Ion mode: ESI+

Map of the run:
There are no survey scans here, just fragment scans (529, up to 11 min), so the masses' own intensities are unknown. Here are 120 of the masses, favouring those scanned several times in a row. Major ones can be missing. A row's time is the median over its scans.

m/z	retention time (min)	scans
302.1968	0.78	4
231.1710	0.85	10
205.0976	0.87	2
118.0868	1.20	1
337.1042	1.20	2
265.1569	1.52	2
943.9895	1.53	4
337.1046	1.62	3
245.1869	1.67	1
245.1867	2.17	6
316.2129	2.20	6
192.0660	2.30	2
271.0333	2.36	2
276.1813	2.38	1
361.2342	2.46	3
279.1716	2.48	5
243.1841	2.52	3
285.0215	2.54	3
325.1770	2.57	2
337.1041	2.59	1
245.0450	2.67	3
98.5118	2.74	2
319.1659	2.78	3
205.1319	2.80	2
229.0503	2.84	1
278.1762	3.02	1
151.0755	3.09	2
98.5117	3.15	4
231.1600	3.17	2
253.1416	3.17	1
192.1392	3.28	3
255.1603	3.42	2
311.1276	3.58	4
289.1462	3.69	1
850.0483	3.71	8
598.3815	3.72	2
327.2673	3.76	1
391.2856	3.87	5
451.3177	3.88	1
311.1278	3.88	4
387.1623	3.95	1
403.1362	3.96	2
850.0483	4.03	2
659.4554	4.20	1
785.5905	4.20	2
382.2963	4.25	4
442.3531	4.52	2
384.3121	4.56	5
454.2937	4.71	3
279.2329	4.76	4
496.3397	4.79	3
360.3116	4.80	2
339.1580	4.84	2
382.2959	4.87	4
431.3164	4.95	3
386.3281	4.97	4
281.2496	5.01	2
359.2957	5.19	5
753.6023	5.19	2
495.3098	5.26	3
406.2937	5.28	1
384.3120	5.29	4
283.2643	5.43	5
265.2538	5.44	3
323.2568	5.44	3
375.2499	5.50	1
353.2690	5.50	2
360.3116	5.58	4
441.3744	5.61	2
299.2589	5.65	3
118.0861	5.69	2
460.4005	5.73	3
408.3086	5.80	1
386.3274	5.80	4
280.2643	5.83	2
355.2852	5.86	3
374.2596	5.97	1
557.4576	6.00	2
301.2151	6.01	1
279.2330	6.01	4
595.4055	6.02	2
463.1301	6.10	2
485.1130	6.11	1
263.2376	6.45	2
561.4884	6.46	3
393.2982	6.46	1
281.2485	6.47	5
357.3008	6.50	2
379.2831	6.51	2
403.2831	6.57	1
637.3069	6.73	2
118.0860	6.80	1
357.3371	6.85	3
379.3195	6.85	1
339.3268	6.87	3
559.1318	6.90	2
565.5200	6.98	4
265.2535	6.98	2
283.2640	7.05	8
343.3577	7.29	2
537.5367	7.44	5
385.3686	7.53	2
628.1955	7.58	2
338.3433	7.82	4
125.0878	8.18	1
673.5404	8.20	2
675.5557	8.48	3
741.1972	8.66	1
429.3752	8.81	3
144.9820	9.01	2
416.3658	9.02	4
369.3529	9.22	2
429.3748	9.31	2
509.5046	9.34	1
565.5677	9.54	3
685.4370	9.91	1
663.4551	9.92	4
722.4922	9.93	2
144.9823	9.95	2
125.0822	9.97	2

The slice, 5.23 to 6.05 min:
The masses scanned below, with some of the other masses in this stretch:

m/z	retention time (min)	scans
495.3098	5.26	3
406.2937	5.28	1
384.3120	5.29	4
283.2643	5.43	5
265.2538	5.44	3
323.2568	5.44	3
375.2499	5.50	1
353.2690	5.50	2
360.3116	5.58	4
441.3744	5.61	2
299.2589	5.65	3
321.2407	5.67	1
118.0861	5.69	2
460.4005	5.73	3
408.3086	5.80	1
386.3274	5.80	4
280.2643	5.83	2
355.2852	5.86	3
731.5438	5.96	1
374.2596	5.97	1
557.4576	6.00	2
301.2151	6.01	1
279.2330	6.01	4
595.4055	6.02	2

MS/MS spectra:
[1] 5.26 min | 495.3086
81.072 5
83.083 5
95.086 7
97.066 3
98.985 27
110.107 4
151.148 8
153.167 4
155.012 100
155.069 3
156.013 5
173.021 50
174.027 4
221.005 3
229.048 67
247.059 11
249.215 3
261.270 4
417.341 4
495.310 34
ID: Probably LPG O-18:2, C24H47O8P, as [M+H]+. Confidence 0.72.
Assigned peaks:
95.086 C7H11+
151.148 C11H19+
173.021 C3H10O6P+
229.048 C6H14O7P+
495.310 precursor

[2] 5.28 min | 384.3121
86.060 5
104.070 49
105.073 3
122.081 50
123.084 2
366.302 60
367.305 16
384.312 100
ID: Ion formula C22H42NO4+; adduct and structure open. Confidence 0.97. Class: Fatty Acyls.
Assigned peaks:
86.060 C4H8NO+
104.070 C4H10NO2+
122.081 C4H12NO3+
366.302 C22H40NO3+
384.312 precursor

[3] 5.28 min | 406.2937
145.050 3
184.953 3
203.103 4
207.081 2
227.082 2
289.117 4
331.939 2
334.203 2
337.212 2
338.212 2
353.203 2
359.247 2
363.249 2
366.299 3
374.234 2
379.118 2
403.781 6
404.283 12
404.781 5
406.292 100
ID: Ion formula probably C24H40NO4+. This scan alone may not settle the call.

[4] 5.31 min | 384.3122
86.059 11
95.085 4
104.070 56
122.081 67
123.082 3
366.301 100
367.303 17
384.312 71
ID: Ion formula C22H42NO4+; adduct and structure open. Confidence 0.97. Class: Fatty Acyls.
Assigned peaks:
86.059 C4H8NO+
104.070 C4H10NO2+
122.081 C4H12NO3+
366.301 C22H40NO3+
384.312 precursor

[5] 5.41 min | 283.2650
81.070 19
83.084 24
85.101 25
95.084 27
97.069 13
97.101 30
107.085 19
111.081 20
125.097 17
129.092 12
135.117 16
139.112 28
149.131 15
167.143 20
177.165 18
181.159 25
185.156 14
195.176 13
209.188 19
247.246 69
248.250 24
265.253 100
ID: Ion formula C18H35O2+; adduct and structure open. Confidence 1.00.
Assigned peaks:
81.070 C6H9+
85.101 C6H13+
97.101 C7H13+
107.085 C8H11+
111.081 C7H11O+
125.097 C8H13O+
129.092 C7H13O2+
135.117 C10H15+
139.112 C9H15O+
167.143 C11H19O+
181.159 C12H21O+
265.253 C18H33O+

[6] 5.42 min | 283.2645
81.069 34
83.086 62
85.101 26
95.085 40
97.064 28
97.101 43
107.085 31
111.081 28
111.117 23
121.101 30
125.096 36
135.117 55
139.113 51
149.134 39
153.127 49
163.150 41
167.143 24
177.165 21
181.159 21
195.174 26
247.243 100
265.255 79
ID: Ion formula C18H35O2+; adduct and structure open. Confidence 1.00.
Assigned peaks:
81.069 C6H9+
83.086 C6H11+
85.101 C6H13+
95.085 C7H11+
97.064 C6H9O+
97.101 C7H13+
107.085 C8H11+
111.081 C7H11O+
111.117 C8H15+
121.101 C9H13+
125.096 C8H13O+
135.117 C10H15+
139.113 C9H15O+
153.127 C10H17O+
167.143 C11H19O+
181.159 C12H21O+
195.174 C13H23O+
247.243 C18H31+

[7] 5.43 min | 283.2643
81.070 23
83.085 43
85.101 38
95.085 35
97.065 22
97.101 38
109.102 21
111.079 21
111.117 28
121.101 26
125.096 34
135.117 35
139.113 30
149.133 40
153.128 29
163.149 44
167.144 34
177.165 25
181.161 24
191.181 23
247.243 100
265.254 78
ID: Ion formula C18H35O2+; adduct and structure open. Confidence 1.00.
Assigned peaks:
81.070 C6H9+
83.085 C6H11+
85.101 C6H13+
95.085 C7H11+
97.065 C6H9O+
97.101 C7H13+
109.102 C8H13+
111.079 C7H11O+
111.117 C8H15+
121.101 C9H13+
125.096 C8H13O+
135.117 C10H15+
139.113 C9H15O+
149.133 C11H17+
153.128 C10H17O+
167.144 C11H19O+
247.243 C18H31+
265.254 C18H33O+

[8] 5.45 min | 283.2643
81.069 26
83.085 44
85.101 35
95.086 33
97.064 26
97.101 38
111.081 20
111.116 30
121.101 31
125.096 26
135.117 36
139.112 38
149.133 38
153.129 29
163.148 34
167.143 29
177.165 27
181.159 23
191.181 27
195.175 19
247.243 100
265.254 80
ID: Ion formula C18H35O2+; adduct and structure open. Confidence 1.00.
Assigned peaks:
81.069 C6H9+
83.085 C6H11+
85.101 C6H13+
95.086 C7H11+
97.064 C6H9O+
97.101 C7H13+
111.081 C7H11O+
111.116 C8H15+
121.101 C9H13+
125.096 C8H13O+
135.117 C10H15+
139.112 C9H15O+
149.133 C11H17+
167.143 C11H19O+
181.159 C12H21O+
195.175 C13H23O+
247.243 C18H31+

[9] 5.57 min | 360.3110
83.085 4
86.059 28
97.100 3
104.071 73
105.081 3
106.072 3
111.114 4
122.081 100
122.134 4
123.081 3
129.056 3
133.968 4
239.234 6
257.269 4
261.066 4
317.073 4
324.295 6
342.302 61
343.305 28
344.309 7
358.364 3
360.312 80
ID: C20H42NO4+; most likely C20H41NO4 as [M+H]+. No structure assigned. Confidence 0.96. Class: Fatty Acyls.
Ranked candidates for C20H41NO4 [M+H]+:
[2-amino-3-hydroxy-2-(hydroxymethyl)propyl] hexadecanoate, CCCCCCCCCCCCCCCC(=O)OCC(N)(CO)CO: 0.43
[bis(2-hydroxyethyl)amino] hexadecanoate, CCCCCCCCCCCCCCCC(=O)ON(CCO)CCO: 0.27
none of these: 0.30
Assigned peaks:
83.085 C6H11+
86.059 C4H8NO+
104.071 C4H10NO2+
122.081 C4H12NO3+
342.302 C20H40NO3+
360.312 precursor

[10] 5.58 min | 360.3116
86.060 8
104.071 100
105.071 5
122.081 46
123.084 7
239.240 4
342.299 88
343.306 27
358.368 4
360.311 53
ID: C20H42NO4+; most likely C20H41NO4 as [M+H]+. No structure assigned. Confidence 0.98. Class: Fatty Acyls.
Ranked candidates for C20H41NO4 [M+H]+:
[2-amino-3-hydroxy-2-(hydroxymethyl)propyl] hexadecanoate, CCCCCCCCCCCCCCCC(=O)OCC(N)(CO)CO: 0.43
[bis(2-hydroxyethyl)amino] hexadecanoate, CCCCCCCCCCCCCCCC(=O)ON(CCO)CCO: 0.27
none of these: 0.30
Assigned peaks:
86.060 C4H8NO+
104.071 C4H10NO2+
122.081 C4H12NO3+
342.299 C20H40NO3+
360.311 precursor

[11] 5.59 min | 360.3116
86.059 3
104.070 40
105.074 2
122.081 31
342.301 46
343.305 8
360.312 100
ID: C20H42NO4+; most likely C20H41NO4 as [M+H]+. No structure assigned. Confidence 0.97.
Ranked candidates for C20H41NO4 [M+H]+:
[2-amino-3-hydroxy-2-(hydroxymethyl)propyl] hexadecanoate, CCCCCCCCCCCCCCCC(=O)OCC(N)(CO)CO: 0.43
[bis(2-hydroxyethyl)amino] hexadecanoate, CCCCCCCCCCCCCCCC(=O)ON(CCO)CCO: 0.27
none of these: 0.30
Assigned peaks:
86.059 C4H8NO+
104.070 C4H10NO2+
122.081 C4H12NO3+
342.301 C20H40NO3+
360.312 precursor

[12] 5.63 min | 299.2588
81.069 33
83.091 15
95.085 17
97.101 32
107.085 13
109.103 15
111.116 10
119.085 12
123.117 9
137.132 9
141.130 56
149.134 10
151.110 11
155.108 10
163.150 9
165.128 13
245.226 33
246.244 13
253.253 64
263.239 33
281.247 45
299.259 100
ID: Ion formula C18H35O3+; adduct and structure open. Confidence 1.00.
Assigned peaks:
81.069 C6H9+
95.085 C7H11+
97.101 C7H13+
107.085 C8H11+
111.116 C8H15+
119.085 C9H11+
123.117 C9H15+
137.132 C10H17+
155.108 C9H15O2+
245.226 C18H29+
253.253 C17H33O+
281.247 C18H33O2+
299.259 precursor

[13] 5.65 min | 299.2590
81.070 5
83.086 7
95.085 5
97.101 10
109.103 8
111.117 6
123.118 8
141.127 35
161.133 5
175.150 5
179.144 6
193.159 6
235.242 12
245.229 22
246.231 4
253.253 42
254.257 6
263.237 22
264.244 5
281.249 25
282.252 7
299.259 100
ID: Ion formula C18H35O3+; adduct and structure open. Confidence 1.00. Class: Fatty Acyls.
Assigned peaks:
81.070 C6H9+
83.086 C6H11+
95.085 C7H11+
97.101 C7H13+
111.117 C8H15+
141.127 C9H17O+
161.133 C12H17+
235.242 C17H31+
253.253 C17H33O+
263.237 C18H31O+
281.249 C18H33O2+
299.259 precursor

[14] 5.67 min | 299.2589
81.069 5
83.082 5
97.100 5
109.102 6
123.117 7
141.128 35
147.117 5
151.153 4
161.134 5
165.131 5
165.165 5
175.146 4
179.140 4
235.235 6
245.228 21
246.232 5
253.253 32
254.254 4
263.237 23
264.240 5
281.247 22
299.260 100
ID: Ion formula C18H35O3+; adduct and structure open. Confidence 1.00.
Assigned peaks:
81.069 C6H9+
97.100 C7H13+
109.102 C8H13+
123.117 C9H15+
141.128 C9H17O+
147.117 C11H15+
245.228 C18H29+
253.253 C17H33O+
263.237 C18H31O+
281.247 C18H33O2+
299.260 precursor

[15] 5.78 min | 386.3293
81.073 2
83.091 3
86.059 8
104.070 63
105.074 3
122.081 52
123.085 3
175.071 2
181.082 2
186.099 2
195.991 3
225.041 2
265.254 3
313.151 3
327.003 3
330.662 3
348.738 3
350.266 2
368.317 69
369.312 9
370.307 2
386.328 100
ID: Ion formula C22H44NO4+; adduct and structure open. Confidence 1.00.
Assigned peaks:
86.059 C4H8NO+
104.070 C4H10NO2+
122.081 C4H12NO3+
265.254 C18H33O+
368.317 C22H42NO3+

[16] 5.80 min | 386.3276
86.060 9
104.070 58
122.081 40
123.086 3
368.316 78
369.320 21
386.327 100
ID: Ion formula C22H44NO4+; adduct and structure open. Confidence 1.00. Class: Fatty Acyls.
Assigned peaks:
86.060 C4H8NO+
104.070 C4H10NO2+
122.081 C4H12NO3+
368.316 C22H42NO3+
386.327 precursor

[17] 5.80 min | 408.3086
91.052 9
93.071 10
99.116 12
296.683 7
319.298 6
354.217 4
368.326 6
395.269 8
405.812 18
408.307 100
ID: Ion formula C22H43NNaO4+; adduct and structure open. Another ion of the same compound would help confirm this.

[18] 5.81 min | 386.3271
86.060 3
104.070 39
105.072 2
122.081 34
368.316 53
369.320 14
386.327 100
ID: Ion formula C22H44NO4+; adduct and structure open. Confidence 1.00.
Assigned peaks:
86.060 C4H8NO+
104.070 C4H10NO2+
122.081 C4H12NO3+
368.316 C22H42NO3+
386.327 precursor

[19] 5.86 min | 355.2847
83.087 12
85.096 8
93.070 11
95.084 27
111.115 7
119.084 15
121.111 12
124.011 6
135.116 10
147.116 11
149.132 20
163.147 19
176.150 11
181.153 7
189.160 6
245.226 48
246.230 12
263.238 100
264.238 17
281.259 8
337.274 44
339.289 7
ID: [M+H]+ of MG 18:2, C21H38O4. Confidence 0.93.
Assigned peaks:
93.070 C7H9+
95.084 C7H11+
135.116 C10H15+
147.116 C11H15+
149.132 C11H17+
245.226 C18H29+
263.238 C18H31O+
337.274 C21H37O3+

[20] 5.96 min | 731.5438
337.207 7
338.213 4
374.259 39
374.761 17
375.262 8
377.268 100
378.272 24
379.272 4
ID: Ion formula C42H76NaO8+; adduct and structure open. Confidence 0.99.

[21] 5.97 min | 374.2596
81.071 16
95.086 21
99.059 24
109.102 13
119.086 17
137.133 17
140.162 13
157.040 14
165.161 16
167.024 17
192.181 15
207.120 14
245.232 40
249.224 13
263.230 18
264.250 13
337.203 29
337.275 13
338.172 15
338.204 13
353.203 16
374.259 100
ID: By mass alone: 137.133 C10H17+, 119.086 C9H11+, 95.086 C7H11+, 81.071 C6H9+.

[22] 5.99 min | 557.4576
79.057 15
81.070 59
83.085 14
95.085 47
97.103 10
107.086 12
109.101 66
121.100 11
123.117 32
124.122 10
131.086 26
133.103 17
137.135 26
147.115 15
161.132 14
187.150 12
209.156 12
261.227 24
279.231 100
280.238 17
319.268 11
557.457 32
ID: Ion formula C36H61O4+; adduct and structure open. Confidence 1.00. Class: Fatty Acyls.
Assigned peaks:
81.070 C6H9+
83.085 C6H11+
95.085 C7H11+
107.086 C8H11+
109.101 C8H13+
121.100 C9H13+
123.117 C9H15+
131.086 C10H11+
161.132 C12H17+
279.231 C18H31O2+
557.457 precursor

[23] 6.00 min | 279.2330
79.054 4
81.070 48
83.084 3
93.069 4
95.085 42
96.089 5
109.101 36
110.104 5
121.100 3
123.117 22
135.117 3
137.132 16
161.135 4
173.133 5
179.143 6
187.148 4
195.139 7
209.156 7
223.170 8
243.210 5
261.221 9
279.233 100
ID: Ion formula C18H31O2+; adduct and structure open. Confidence 1.00. Class: Fatty Acyls.
Assigned peaks:
79.054 C6H7+
81.070 C6H9+
93.069 C7H9+
95.085 C7H11+
109.101 C8H13+
123.117 C9H15+
135.117 C10H15+
137.132 C10H17+
179.143 C12H19O+
223.170 C14H23O2+
243.210 C18H27+
261.221 C18H29O+
279.233 precursor

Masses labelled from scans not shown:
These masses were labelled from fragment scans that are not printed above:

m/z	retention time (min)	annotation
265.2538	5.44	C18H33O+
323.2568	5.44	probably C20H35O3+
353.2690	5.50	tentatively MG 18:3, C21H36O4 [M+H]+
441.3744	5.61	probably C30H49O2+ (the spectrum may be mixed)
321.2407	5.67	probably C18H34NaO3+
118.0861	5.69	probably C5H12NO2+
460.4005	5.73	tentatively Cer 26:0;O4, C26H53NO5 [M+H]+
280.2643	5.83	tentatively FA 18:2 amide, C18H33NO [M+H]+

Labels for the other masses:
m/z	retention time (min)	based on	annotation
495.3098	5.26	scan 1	likely LPG O-18:2, C24H47O8P [M+H]+
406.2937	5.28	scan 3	tentatively C24H40NO4+
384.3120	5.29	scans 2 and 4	C22H42NO4+
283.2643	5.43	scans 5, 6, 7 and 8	C18H35O2+
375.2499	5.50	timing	probably [M+Na]+ of the molecule that gives 353.2690 (tentatively MG 18:3)
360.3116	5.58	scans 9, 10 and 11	probably C20H41NO4 [M+H]+
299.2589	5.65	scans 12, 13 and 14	C18H35O3+
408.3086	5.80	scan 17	probably C22H43NNaO4+
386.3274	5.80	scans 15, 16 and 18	C22H44NO4+
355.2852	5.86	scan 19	MG 18:2, C21H38O4 [M+H]+
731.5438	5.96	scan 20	C42H76NaO8+
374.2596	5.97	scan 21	unlabelled
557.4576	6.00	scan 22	C36H61O4+
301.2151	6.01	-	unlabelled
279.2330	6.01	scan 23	C18H31O2+
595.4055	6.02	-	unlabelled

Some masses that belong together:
- At 5.50 min, 2 masses probably come from one molecule, tentatively MG 18:3 (C21H36O4): 353.2690 [M+H]+ and 375.2499 [M+Na]+.